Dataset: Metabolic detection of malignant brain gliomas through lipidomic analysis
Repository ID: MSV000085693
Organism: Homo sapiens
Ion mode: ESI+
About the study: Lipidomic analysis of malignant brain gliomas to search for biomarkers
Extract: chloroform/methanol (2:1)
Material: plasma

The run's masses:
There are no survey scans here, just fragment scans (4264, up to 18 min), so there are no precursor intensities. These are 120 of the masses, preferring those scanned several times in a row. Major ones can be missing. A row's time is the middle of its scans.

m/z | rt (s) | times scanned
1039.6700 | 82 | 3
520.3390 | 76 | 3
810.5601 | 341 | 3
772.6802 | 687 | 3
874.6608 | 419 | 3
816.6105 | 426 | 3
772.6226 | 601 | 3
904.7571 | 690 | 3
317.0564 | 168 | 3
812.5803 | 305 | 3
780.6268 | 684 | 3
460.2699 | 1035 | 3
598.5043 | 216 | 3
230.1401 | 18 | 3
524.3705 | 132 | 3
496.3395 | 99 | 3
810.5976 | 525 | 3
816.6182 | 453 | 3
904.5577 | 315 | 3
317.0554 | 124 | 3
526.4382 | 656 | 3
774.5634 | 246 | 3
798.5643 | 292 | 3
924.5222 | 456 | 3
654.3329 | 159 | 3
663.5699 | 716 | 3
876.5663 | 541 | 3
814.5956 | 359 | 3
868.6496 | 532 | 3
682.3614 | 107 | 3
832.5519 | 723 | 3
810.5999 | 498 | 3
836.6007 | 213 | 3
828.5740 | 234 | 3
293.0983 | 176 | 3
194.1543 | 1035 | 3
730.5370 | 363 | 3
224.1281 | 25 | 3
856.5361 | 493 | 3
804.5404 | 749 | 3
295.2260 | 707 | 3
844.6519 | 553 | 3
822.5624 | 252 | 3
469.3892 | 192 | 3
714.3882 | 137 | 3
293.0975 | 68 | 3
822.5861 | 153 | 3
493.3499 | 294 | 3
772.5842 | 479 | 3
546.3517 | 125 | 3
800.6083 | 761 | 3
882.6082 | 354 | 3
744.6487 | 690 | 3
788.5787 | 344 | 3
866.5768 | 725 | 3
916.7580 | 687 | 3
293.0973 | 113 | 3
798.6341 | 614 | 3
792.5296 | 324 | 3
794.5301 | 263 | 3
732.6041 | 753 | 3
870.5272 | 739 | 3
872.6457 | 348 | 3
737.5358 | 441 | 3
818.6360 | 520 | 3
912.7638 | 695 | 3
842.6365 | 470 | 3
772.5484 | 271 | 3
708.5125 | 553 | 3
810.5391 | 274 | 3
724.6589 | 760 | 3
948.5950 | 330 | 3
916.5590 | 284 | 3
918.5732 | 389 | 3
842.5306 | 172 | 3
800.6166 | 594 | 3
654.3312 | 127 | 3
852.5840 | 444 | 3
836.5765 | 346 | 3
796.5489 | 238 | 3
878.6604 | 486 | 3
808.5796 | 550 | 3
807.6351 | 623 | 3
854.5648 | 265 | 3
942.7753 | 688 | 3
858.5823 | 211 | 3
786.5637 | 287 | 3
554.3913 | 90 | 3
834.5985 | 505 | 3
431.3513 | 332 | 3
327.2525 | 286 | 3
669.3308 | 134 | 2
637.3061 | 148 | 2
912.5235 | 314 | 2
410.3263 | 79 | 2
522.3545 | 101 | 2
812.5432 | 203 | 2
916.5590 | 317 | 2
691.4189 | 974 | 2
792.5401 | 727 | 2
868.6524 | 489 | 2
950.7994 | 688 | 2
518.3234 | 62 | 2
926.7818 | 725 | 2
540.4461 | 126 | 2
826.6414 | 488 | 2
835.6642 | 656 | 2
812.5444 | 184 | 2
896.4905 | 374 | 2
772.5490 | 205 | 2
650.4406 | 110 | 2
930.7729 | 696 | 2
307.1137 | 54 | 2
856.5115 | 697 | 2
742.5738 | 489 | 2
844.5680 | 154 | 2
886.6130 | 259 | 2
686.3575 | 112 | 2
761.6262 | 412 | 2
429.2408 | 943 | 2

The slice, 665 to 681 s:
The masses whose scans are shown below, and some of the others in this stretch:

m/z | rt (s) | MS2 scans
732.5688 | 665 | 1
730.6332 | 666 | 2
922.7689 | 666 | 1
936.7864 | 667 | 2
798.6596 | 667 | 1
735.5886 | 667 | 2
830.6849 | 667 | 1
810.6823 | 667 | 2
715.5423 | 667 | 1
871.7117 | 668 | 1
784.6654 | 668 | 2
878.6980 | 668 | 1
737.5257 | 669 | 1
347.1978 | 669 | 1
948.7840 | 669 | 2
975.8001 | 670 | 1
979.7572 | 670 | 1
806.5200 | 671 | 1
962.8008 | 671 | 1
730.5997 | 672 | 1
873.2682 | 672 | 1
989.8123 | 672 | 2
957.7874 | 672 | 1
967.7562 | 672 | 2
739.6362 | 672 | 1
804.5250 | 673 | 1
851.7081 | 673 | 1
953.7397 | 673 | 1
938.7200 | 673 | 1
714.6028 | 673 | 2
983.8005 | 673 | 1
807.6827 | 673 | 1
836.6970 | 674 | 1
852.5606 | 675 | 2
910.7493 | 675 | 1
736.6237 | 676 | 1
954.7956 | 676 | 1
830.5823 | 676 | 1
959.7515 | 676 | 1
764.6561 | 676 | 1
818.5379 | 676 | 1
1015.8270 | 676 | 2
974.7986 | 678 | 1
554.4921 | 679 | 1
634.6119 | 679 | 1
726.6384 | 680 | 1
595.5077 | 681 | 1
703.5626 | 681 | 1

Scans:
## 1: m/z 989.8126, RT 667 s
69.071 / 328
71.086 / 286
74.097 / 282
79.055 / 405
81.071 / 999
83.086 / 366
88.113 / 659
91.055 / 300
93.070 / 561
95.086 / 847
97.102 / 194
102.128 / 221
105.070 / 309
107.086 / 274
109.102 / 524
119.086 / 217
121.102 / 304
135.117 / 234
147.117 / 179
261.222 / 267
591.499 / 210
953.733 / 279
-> Low-mass fragments fit 147.117 C11H15+, 135.117 C10H15+, 121.102 C9H13+, 119.086 C9H11+, 109.102 C8H13+, 107.086 C8H11+, 105.070 C8H9+, 102.128 C6H16N+, 97.102 C7H13+, 95.086 C7H11+, 93.070 C7H9+, 91.055 C7H7+, 88.113 C5H14N+, 83.086 C6H11+, 81.071 C6H9+, 79.055 C6H7+, 74.097 C4H12N+, 71.086 C5H11+, 69.071 C5H9+. Commonly read as 91.055 (benzyl or tropylium), though other structures fit.

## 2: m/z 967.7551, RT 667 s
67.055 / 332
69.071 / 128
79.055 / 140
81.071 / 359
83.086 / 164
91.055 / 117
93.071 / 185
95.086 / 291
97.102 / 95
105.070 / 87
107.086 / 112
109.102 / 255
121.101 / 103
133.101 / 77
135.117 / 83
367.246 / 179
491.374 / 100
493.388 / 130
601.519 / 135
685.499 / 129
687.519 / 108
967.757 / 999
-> Low-mass fragments fit 135.117 C10H15+, 133.101 C10H13+, 121.101 C9H13+, 109.102 C8H13+, 107.086 C8H11+, 105.070 C8H9+, 97.102 C7H13+, 95.086 C7H11+, 93.071 C7H9+, 91.055 C7H7+, 83.086 C6H11+, 81.071 C6H9+, 79.055 C6H7+, 69.071 C5H9+, 67.055 C5H7+. Commonly read as 91.055 (benzyl or tropylium), though other structures fit.

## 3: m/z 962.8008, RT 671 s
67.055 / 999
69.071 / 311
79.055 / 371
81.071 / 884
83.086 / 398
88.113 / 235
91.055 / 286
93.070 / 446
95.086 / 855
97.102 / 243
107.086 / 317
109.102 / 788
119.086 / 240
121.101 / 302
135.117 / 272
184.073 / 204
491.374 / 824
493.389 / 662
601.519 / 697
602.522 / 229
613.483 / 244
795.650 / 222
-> Low-mass fragments fit 135.117 C10H15+, 121.101 C9H13+, 119.086 C9H11+, 109.102 C8H13+, 107.086 C8H11+, 97.102 C7H13+, 95.086 C7H11+, 93.070 C7H9+, 91.055 C7H7+, 88.113 C5H14N+, 83.086 C6H11+, 81.071 C6H9+, 79.055 C6H7+, 69.071 C5H9+, 67.055 C5H7+. Commonly read as 91.055 (benzyl or tropylium), though other structures fit.

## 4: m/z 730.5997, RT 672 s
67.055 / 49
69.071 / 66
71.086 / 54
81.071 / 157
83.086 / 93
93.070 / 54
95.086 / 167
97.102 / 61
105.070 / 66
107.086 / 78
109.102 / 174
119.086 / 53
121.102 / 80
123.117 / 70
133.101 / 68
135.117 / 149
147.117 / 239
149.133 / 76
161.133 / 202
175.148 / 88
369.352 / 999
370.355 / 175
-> Low-mass fragments fit 161.133 C12H17+, 149.133 C11H17+, 147.117 C11H15+, 135.117 C10H15+, 133.101 C10H13+, 123.117 C9H15+, 121.102 C9H13+, 119.086 C9H11+, 109.102 C8H13+, 107.086 C8H11+, 105.070 C8H9+, 97.102 C7H13+, 95.086 C7H11+, 93.070 C7H9+, 83.086 C6H11+, 81.071 C6H9+, 71.086 C5H11+, 69.071 C5H9+. Formula candidates: C45H80NO6+, score 0.36.

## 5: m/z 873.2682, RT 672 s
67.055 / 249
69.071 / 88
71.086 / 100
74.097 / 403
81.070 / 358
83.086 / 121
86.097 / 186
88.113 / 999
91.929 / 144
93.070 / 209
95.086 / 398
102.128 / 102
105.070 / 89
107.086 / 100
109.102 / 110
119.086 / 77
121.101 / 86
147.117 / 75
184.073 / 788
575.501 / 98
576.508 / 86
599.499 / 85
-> Low-mass fragments fit 147.117 C11H15+, 121.101 C9H13+, 119.086 C9H11+, 109.102 C8H13+, 107.086 C8H11+, 105.070 C8H9+, 102.128 C6H16N+, 95.086 C7H11+, 93.070 C7H9+, 88.113 C5H14N+, 86.097 C5H12N+, 83.086 C6H11+, 81.070 C6H9+, 74.097 C4H12N+, 71.086 C5H11+, 69.071 C5H9+, 67.055 C5H7+.

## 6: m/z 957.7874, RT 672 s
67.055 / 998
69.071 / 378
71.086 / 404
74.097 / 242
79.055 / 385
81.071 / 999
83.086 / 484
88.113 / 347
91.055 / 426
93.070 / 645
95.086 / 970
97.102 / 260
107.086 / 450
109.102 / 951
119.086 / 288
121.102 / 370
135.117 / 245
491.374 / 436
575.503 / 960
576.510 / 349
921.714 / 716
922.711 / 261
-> Best ion formula, uncertain: C58H105N2O8+. This ion alone may not settle the call.
Annotated peaks: 135.117 C10H15+ | 121.102 C9H13+ | 119.086 C9H11+ | 109.102 C8H13+ | 107.086 C8H11+ | 97.102 C7H13+ | 95.086 C7H11+ | 93.070 C7H9+ | 91.055 C7H7+ | 88.113 C5H14N+ | 83.086 C6H11+ | 81.071 C6H9+ | 79.055 C6H7+ | 74.097 C4H12N+ | 71.086 C5H11+ | 69.071 C5H9+ | 67.055 C5H7+

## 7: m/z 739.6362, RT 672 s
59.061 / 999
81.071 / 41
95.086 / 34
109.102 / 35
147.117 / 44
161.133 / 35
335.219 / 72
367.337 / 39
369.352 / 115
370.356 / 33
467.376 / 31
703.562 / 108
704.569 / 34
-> Best ion formula, uncertain: C47H83N2O4+. This ion alone may not settle the call.
Annotated peaks: 369.352 C27H45+ | 147.117 C11H15+ | 81.071 C6H9+ | 59.061 C2H7N2+

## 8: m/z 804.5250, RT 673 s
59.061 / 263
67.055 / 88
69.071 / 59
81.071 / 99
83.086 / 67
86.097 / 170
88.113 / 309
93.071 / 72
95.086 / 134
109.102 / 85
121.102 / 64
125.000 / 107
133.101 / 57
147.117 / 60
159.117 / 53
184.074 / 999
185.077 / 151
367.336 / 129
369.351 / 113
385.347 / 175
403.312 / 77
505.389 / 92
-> Low-mass fragments fit 147.117 C11H15+, 133.101 C10H13+, 121.102 C9H13+, 109.102 C8H13+, 95.086 C7H11+, 93.071 C7H9+, 88.113 C5H14N+, 86.097 C5H12N+, 83.086 C6H11+, 81.071 C6H9+, 69.071 C5H9+, 67.055 C5H7+, 59.061 C2H7N2+.

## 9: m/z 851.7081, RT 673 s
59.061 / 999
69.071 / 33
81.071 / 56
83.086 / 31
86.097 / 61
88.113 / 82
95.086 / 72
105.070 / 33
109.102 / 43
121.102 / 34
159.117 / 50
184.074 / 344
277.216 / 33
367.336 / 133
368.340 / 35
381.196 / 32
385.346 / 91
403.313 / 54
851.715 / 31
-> Low-mass fragments fit 159.117 C12H15+, 95.086 C7H11+, 88.113 C5H14N+, 86.097 C5H12N+, 81.071 C6H9+, 59.061 C2H7N2+.

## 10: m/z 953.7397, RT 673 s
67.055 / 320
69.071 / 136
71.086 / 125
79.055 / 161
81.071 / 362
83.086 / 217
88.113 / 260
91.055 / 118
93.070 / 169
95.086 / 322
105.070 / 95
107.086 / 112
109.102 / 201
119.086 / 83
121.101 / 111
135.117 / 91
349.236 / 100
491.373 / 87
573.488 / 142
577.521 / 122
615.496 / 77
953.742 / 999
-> Low-mass fragments fit 135.117 C10H15+, 121.101 C9H13+, 119.086 C9H11+, 109.102 C8H13+, 107.086 C8H11+, 105.070 C8H9+, 95.086 C7H11+, 93.070 C7H9+, 91.055 C7H7+, 88.113 C5H14N+, 83.086 C6H11+, 81.071 C6H9+, 79.055 C6H7+, 71.086 C5H11+, 69.071 C5H9+, 67.055 C5H7+. Commonly read as 91.055 (benzyl or tropylium), though other structures fit.

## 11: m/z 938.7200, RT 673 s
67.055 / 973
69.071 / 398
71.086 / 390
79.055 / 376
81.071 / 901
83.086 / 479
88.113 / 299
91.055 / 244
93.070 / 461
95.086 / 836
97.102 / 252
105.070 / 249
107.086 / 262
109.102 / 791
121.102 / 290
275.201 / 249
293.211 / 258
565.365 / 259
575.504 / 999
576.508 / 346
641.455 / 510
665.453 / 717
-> Low-mass fragments fit 121.102 C9H13+, 109.102 C8H13+, 107.086 C8H11+, 105.070 C8H9+, 97.102 C7H13+, 95.086 C7H11+, 93.070 C7H9+, 91.055 C7H7+, 88.113 C5H14N+, 83.086 C6H11+, 81.071 C6H9+, 79.055 C6H7+, 71.086 C5H11+, 69.071 C5H9+, 67.055 C5H7+. Commonly read as 91.055 (benzyl or tropylium), though other structures fit.

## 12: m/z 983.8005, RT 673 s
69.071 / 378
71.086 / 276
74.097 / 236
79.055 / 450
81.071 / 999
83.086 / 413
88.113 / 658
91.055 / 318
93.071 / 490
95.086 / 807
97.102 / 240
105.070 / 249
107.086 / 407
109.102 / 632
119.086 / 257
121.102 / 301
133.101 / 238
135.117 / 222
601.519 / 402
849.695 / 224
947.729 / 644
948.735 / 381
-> Low-mass fragments fit 135.117 C10H15+, 133.101 C10H13+, 121.102 C9H13+, 119.086 C9H11+, 109.102 C8H13+, 107.086 C8H11+, 105.070 C8H9+, 97.102 C7H13+, 95.086 C7H11+, 93.071 C7H9+, 91.055 C7H7+, 88.113 C5H14N+, 83.086 C6H11+, 81.071 C6H9+, 79.055 C6H7+, 74.097 C4H12N+, 71.086 C5H11+, 69.071 C5H9+. Commonly read as 91.055 (benzyl or tropylium), though other structures fit.

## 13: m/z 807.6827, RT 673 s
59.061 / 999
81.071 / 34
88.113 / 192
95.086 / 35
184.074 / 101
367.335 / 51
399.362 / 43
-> Best ion formula, uncertain: C48H91N2O7+. This ion alone may not settle the call.
Annotated peaks: 88.113 C5H14N+ | 59.061 C2H7N2+

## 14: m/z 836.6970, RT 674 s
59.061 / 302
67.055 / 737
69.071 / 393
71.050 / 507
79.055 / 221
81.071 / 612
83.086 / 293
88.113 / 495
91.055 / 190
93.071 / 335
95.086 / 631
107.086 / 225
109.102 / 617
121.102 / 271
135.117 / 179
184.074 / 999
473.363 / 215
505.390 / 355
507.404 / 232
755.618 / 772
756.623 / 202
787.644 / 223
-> Low-mass fragments fit 135.117 C10H15+, 121.102 C9H13+, 109.102 C8H13+, 107.086 C8H11+, 95.086 C7H11+, 93.071 C7H9+, 91.055 C7H7+, 88.113 C5H14N+, 83.086 C6H11+, 81.071 C6H9+, 79.055 C6H7+, 71.050 C4H7O+, 69.071 C5H9+, 67.055 C5H7+, 59.061 C2H7N2+. Commonly read as 91.055 (benzyl or tropylium), though other structures fit.

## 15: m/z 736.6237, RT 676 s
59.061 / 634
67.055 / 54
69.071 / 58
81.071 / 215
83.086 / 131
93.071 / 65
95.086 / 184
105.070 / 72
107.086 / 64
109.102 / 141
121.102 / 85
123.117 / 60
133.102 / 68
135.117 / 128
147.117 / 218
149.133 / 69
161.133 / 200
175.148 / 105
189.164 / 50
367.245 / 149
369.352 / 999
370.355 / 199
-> C48H82NO4+; most likely C48H78O4 as [M+NH4]+. No structure assigned.
Annotated peaks: 369.352 C27H45+ | 367.245 C28H31+ | 189.164 C14H21+ | 175.148 C13H19+ | 161.133 C12H17+ | 149.133 C11H17+ | 147.117 C11H15+ | 135.117 C10H15+ | 133.102 C10H13+ | 123.117 C9H15+ | 121.102 C9H13+ | 109.102 C8H13+ | 107.086 C8H11+ | 105.070 C8H9+ | 95.086 C7H11+ | 93.071 C7H9+ | 83.086 C6H11+ | 81.071 C6H9+ | 69.071 C5H9+ | 67.055 C5H7+

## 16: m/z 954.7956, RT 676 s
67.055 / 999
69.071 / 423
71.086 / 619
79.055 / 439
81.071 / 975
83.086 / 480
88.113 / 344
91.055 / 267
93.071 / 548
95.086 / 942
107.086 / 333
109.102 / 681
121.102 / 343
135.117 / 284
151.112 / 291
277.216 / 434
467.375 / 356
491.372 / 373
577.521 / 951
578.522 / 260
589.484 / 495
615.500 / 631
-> Low-mass fragments fit 135.117 C10H15+, 121.102 C9H13+, 109.102 C8H13+, 107.086 C8H11+, 95.086 C7H11+, 93.071 C7H9+, 91.055 C7H7+, 88.113 C5H14N+, 83.086 C6H11+, 81.071 C6H9+, 79.055 C6H7+, 71.086 C5H11+, 69.071 C5H9+, 67.055 C5H7+. Commonly read as 91.055 (benzyl or tropylium), though other structures fit.

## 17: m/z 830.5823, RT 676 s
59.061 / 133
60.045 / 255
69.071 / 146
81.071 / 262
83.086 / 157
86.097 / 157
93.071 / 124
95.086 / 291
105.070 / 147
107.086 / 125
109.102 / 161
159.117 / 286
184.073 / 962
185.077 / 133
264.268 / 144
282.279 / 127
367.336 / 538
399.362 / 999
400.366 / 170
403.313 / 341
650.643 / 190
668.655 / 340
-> Low-mass fragments fit 159.117 C12H15+, 109.102 C8H13+, 107.086 C8H11+, 105.070 C8H9+, 95.086 C7H11+, 93.071 C7H9+, 86.097 C5H12N+, 83.086 C6H11+, 81.071 C6H9+, 69.071 C5H9+, 60.045 C2H6NO+, 59.061 C2H7N2+.

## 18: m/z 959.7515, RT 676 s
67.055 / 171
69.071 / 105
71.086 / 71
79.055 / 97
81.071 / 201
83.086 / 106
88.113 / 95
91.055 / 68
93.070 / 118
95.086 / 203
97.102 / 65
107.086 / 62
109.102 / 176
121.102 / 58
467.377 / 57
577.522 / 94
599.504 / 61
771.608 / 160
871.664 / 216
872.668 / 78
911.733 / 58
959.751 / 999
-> Low-mass fragments fit 121.102 C9H13+, 109.102 C8H13+, 107.086 C8H11+, 97.102 C7H13+, 95.086 C7H11+, 93.070 C7H9+, 91.055 C7H7+, 88.113 C5H14N+, 83.086 C6H11+, 81.071 C6H9+, 79.055 C6H7+, 71.086 C5H11+, 69.071 C5H9+, 67.055 C5H7+. Commonly read as 91.055 (benzyl or tropylium), though other structures fit.

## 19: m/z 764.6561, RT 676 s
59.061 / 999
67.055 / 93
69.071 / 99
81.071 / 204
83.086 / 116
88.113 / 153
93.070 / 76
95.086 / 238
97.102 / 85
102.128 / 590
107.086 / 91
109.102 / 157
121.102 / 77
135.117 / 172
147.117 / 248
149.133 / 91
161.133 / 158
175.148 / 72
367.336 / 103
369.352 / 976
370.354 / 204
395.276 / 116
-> Low-mass fragments fit 161.133 C12H17+, 149.133 C11H17+, 147.117 C11H15+, 135.117 C10H15+, 121.102 C9H13+, 109.102 C8H13+, 107.086 C8H11+, 102.128 C6H16N+, 97.102 C7H13+, 95.086 C7H11+, 93.070 C7H9+, 88.113 C5H14N+, 83.086 C6H11+, 81.071 C6H9+, 69.071 C5H9+, 67.055 C5H7+, 59.061 C2H7N2+.

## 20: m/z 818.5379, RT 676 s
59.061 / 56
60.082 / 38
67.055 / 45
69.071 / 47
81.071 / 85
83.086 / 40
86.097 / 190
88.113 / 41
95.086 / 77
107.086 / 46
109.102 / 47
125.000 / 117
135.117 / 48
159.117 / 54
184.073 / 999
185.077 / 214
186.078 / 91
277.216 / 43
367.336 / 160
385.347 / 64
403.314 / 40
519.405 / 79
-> Low-mass fragments fit 159.117 C12H15+, 95.086 C7H11+, 86.097 C5H12N+, 81.071 C6H9+, 59.061 C2H7N2+.

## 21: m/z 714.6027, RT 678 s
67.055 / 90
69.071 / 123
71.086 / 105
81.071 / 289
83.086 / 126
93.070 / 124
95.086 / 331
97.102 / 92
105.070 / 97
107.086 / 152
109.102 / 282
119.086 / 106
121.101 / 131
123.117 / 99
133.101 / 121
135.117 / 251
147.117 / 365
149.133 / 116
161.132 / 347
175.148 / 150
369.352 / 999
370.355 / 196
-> Best ion formula, uncertain: C45H80NO5+. A better scan would help confirm this.
Annotated peaks: 369.352 C27H45+ | 175.148 C13H19+ | 161.132 C12H17+ | 149.133 C11H17+ | 147.117 C11H15+ | 135.117 C10H15+ | 133.101 C10H13+ | 123.117 C9H15+ | 121.101 C9H13+ | 119.086 C9H11+ | 109.102 C8H13+ | 107.086 C8H11+ | 105.070 C8H9+ | 97.102 C7H13+ | 95.086 C7H11+ | 93.070 C7H9+ | 83.086 C6H11+ | 81.071 C6H9+ | 71.086 C5H11+ | 69.071 C5H9+ | 67.055 C5H7+

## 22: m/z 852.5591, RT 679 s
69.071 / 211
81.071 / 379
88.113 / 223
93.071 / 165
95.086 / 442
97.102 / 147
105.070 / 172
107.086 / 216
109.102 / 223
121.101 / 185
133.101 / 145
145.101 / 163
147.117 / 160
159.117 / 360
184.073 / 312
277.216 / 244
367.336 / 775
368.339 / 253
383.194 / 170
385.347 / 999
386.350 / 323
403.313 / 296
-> Low-mass fragments fit 159.117 C12H15+, 147.117 C11H15+, 145.101 C11H13+, 133.101 C10H13+, 121.101 C9H13+, 109.102 C8H13+, 107.086 C8H11+, 105.070 C8H9+, 97.102 C7H13+, 95.086 C7H11+, 93.071 C7H9+, 88.113 C5H14N+, 81.071 C6H9+, 69.071 C5H9+.

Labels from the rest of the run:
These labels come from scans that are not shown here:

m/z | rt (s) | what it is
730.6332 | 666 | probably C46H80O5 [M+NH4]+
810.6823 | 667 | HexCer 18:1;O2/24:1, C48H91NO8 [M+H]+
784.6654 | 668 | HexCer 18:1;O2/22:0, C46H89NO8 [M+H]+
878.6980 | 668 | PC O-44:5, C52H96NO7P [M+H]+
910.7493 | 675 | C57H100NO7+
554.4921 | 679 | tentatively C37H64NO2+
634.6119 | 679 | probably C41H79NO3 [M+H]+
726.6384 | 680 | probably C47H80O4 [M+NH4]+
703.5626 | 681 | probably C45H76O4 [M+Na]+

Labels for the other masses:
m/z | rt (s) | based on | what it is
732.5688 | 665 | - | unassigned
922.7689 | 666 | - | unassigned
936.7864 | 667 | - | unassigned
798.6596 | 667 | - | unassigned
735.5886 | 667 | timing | probably [M+Na]+ of the molecule that gives 730.6332 (C46H80O5)
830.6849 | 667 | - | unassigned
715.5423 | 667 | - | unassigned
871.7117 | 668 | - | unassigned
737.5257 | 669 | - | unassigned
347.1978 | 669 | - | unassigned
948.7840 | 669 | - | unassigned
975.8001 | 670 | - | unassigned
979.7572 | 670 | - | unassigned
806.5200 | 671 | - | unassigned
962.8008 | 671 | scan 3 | unassigned
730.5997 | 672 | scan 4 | unassigned
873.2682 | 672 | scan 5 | unassigned
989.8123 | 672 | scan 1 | unassigned
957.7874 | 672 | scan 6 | tentatively C58H105N2O8+
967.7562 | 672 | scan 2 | unassigned
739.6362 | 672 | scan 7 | tentatively C47H83N2O4+
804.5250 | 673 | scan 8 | unassigned
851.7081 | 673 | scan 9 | unassigned
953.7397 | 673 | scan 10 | unassigned
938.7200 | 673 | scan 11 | unassigned
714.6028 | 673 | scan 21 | tentatively C45H80NO5+
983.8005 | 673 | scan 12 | unassigned
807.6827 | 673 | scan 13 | tentatively C48H91N2O7+
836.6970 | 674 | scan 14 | unassigned
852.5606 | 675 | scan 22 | unassigned
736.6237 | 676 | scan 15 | probably C48H78O4 [M+NH4]+
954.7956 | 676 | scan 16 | unassigned
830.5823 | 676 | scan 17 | unassigned
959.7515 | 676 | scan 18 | unassigned
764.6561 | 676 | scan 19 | unassigned
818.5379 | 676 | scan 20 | unassigned
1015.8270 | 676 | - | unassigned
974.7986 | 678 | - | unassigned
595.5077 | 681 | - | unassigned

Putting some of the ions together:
- At 666 s, 2 masses probably come from one molecule, C46H80O5: 730.6332 [M+NH4]+ and 735.5886 [M+Na]+.